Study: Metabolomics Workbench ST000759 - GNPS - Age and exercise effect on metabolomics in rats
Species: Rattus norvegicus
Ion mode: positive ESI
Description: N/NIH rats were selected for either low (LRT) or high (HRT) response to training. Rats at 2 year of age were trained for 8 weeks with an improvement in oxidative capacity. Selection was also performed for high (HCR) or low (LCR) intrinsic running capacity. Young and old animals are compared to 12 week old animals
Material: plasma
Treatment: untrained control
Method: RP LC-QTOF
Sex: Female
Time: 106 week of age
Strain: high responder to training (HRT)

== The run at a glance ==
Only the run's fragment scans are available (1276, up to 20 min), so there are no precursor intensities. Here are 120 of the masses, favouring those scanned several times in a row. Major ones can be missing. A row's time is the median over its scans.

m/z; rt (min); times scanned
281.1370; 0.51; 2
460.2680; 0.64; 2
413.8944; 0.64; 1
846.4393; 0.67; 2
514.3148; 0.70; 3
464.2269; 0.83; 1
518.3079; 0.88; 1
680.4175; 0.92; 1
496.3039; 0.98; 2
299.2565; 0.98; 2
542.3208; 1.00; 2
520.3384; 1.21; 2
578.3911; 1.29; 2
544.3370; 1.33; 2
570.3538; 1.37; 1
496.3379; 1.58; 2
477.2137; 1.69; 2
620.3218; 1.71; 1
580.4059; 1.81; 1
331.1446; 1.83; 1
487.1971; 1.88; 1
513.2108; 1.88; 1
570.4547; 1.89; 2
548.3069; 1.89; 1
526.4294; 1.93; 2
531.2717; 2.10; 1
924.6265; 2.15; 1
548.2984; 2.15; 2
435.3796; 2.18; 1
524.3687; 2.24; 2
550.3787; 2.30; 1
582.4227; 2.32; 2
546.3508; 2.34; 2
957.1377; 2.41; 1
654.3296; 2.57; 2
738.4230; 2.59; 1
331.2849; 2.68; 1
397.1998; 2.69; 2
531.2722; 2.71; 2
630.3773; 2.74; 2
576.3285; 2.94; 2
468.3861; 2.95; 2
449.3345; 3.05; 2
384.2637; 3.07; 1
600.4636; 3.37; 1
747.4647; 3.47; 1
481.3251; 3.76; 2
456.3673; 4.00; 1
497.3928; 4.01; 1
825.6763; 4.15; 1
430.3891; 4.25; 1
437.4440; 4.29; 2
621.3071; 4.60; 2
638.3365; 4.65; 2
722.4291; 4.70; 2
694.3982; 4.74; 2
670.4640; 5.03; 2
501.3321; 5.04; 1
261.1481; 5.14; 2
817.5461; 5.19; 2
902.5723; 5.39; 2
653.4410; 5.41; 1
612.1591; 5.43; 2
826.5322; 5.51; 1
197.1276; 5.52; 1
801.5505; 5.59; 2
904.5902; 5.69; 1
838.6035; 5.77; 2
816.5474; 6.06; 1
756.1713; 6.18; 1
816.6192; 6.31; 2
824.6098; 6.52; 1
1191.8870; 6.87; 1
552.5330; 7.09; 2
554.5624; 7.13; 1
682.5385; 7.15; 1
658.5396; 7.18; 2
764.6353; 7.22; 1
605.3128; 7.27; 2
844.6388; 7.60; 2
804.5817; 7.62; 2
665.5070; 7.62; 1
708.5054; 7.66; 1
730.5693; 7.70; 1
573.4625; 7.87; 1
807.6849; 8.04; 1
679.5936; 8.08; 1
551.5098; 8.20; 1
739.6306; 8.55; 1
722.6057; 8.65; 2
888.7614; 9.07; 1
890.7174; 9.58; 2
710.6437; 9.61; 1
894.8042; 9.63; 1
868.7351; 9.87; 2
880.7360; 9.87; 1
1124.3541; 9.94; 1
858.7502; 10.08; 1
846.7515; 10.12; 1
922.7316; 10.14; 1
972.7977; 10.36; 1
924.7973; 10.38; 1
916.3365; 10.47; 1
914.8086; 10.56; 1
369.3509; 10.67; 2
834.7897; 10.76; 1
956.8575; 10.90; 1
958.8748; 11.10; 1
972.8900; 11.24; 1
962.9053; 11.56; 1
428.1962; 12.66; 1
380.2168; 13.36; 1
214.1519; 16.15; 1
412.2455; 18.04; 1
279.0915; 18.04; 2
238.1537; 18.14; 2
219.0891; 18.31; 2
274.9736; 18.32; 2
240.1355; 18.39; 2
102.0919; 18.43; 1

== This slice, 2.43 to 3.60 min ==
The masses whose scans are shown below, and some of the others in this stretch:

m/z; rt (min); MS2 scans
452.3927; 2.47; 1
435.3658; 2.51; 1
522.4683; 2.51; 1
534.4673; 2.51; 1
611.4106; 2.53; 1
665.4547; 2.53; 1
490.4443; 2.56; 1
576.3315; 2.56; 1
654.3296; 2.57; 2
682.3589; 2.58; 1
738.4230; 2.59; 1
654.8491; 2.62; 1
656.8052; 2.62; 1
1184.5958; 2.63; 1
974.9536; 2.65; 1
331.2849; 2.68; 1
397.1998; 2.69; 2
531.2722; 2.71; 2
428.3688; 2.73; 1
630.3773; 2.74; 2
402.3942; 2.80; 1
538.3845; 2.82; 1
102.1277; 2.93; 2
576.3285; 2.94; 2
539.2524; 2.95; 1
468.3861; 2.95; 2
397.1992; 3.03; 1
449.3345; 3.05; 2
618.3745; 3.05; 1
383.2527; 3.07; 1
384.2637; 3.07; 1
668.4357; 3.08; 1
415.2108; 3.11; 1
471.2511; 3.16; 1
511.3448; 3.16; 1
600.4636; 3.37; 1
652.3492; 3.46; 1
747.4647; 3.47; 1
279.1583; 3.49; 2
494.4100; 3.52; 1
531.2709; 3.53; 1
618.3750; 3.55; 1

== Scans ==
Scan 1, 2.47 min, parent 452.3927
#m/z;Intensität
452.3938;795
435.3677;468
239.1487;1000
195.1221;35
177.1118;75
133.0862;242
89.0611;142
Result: C24H54NO6+; most likely C24H50O6 as [M+NH4]+. No structure assigned. (p = 0.98). Likely class: Organooxygen compounds.
Candidates for C24H50O6 [M+NH4]+, with the chance of each:
CCCCCCCCCCCCCCOCCOCCOCCOCCOCCO: 0.43
CCCCCCCCCCCCC(C)OCCOCCOCCOCCOCCO (in silico): 0.05
not listed: 0.52
Fragment ions:
m/z 239.1487 C10H23O6+
m/z 435.3677 C24H51O6+ loss of NH3
m/z 452.3938 precursor

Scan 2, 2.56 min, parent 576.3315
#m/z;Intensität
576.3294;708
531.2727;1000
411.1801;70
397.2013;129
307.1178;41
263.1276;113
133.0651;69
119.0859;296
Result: Low-mass fragments fit 119.0859 C9H11+. Tentative formulas, best first: C35H46NO6+ 0.10. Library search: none.

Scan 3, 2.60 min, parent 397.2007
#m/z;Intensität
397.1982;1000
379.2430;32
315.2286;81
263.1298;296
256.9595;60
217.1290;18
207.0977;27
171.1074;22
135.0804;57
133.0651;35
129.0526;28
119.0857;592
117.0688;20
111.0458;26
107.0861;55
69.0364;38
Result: Low-mass fragments fit 119.0857 C9H11+, 107.0861 C8H11+. No confident formula. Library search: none.

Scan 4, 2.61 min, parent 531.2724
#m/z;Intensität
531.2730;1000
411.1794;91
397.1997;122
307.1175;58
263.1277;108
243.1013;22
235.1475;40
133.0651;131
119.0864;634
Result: Ion formula probably C33H39O6+. This ion alone may not settle the call. (p = 0.88).
Fragment ions:
m/z 119.0864 C9H11+
m/z 133.0651 C9H9O+
m/z 235.1475 C18H19+
m/z 263.1277 C15H19O4+
m/z 307.1175 C16H19O6+
m/z 397.1997 C24H29O5+ loss of C9H10O
m/z 411.1794 C24H27O6+ loss of C9H12
m/z 531.2730 precursor

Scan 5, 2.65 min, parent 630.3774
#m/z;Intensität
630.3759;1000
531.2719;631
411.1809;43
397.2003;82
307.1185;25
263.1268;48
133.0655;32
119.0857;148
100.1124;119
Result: Low-mass fragments fit 119.0857 C9H11+, 100.1124 C6H14N+. Tentative formulas, best first: C39H52NO6+ 0.46. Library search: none.

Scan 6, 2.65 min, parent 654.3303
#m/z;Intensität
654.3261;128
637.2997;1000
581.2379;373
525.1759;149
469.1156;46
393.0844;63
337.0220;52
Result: Ion formula probably C33H54NO8P2+. The call may need more than this one scan.

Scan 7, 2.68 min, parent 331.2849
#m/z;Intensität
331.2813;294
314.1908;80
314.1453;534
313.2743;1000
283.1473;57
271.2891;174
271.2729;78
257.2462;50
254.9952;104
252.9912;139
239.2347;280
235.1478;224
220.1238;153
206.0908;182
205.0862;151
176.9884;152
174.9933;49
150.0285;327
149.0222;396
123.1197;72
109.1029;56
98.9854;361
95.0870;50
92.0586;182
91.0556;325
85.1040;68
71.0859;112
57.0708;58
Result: Tentatively the lipid MG 16:0 (C19H38O4, [M+H]+).

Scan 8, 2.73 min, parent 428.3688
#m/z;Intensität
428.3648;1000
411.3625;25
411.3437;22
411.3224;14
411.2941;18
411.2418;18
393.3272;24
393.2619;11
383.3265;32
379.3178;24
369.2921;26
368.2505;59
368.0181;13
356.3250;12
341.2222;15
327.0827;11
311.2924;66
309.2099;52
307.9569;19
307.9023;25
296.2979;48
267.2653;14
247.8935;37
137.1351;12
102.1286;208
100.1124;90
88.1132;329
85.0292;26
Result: Low-mass fragments fit 102.1286 C6H16N+, 100.1124 C6H14N+, 85.0292 C4H5O2+. No confident formula. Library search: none.

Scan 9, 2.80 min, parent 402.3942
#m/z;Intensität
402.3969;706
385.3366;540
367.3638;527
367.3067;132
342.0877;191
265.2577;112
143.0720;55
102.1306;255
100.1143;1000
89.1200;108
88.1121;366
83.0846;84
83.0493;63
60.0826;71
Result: Low-mass fragments fit 88.1121 C5H14N+, 83.0493 C5H7O+. No confident formula. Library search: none.

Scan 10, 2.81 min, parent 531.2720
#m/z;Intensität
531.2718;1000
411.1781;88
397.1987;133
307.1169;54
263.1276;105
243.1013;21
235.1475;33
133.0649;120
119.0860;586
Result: Ion formula probably C33H39O6+. This ion alone may not settle the call. (p = 0.75).
Fragment ions:
m/z 119.0860 C9H11+
m/z 133.0649 C9H9O+
m/z 235.1475 C18H19+
m/z 263.1276 C15H19O4+
m/z 307.1169 C16H19O6+
m/z 531.2718 precursor

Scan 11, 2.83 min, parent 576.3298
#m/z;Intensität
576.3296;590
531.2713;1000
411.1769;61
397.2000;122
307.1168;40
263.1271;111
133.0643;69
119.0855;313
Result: Low-mass fragments fit 119.0855 C9H11+. Tentative formulas, best first: C28H51NO9P+ 0.17. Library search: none.

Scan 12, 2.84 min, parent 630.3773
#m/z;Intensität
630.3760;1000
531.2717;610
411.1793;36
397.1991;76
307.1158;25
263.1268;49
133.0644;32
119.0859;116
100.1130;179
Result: Low-mass fragments fit 119.0859 C9H11+, 100.1130 C6H14N+. Tentative formulas, best first: C39H52NO6+ 0.40. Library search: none.

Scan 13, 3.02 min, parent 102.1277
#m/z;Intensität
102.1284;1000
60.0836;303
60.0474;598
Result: Ion formula probably C6H16N+.

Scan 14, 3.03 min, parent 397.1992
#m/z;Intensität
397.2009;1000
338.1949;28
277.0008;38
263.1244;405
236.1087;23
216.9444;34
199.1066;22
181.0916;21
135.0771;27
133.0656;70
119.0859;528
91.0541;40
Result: Ion formula C24H29O5+; adduct and structure open. A better scan would help confirm this. (p = 0.96).
Fragment ions:
m/z 91.0541 C7H7+
m/z 119.0859 C9H11+
m/z 133.0656 C9H9O+
m/z 397.2009 precursor

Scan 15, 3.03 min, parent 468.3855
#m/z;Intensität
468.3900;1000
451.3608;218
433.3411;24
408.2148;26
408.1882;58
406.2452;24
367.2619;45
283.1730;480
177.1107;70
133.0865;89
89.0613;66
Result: Ion formula probably C24H54NO7+. The call may need more than this one scan.

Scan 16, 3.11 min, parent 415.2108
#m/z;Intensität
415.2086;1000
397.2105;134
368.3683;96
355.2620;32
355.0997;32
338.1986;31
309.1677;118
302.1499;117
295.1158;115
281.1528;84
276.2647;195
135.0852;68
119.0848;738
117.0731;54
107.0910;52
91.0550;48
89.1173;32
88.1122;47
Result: Low-mass fragments fit 119.0848 C9H11+, 91.0550 C7H7+, 88.1122 C5H14N+. No confident formula. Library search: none.

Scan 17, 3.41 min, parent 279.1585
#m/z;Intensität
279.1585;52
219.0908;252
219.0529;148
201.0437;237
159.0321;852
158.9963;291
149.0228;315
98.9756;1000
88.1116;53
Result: Reads as calcium adduct ion (CaC10H27N2O4+). (p = 0.73)

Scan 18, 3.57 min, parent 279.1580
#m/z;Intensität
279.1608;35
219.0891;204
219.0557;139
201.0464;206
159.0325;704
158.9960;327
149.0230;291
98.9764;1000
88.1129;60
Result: Reads as calcium adduct ion (CaC10H27N2O4+). (p = 0.73)

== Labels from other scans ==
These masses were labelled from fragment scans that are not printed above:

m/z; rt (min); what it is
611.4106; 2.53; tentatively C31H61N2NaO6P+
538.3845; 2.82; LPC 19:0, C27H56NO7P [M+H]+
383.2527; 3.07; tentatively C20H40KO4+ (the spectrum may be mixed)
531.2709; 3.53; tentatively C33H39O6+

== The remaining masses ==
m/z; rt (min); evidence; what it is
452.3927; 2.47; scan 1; probably C24H50O6 [M+NH4]+, in a PEG-type series, so probably a contaminant
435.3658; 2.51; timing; probably [M+H]+ of the molecule that gives 452.3927 (C24H50O6), in a PEG-type series, so probably a contaminant
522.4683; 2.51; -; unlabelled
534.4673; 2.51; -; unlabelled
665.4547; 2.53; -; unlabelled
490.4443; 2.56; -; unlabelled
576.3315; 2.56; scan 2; unlabelled
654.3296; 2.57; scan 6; tentatively C33H54NO8P2+
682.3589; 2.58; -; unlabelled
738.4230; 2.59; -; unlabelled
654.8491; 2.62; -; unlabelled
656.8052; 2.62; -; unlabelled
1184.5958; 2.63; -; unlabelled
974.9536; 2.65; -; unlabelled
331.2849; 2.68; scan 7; tentatively MG 16:0, C19H38O4 [M+H]+
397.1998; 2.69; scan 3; unlabelled
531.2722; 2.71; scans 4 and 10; tentatively C33H39O6+
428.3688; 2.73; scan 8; unlabelled
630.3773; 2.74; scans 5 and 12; unlabelled
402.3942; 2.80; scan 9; unlabelled
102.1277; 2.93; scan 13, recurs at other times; tentatively C6H16N+ (perhaps background, or a peak's tail)
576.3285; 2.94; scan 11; unlabelled
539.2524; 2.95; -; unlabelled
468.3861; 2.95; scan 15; tentatively C24H54NO7+
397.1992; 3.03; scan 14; probably C24H29O5+
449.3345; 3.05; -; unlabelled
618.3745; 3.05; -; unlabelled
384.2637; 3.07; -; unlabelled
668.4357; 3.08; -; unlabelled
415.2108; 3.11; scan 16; unlabelled
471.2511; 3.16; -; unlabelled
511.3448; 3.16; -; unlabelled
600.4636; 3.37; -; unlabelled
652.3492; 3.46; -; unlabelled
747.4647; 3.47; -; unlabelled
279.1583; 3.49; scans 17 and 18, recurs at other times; probably a calcium adduct ion (perhaps background, or a peak's tail)
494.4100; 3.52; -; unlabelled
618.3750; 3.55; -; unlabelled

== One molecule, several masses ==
- At 2.47 min, 2 masses probably come from one molecule, C24H50O6, in a PEG-type series, so probably a contaminant: 452.3927 [M+NH4]+ and 435.3658 [M+H]+.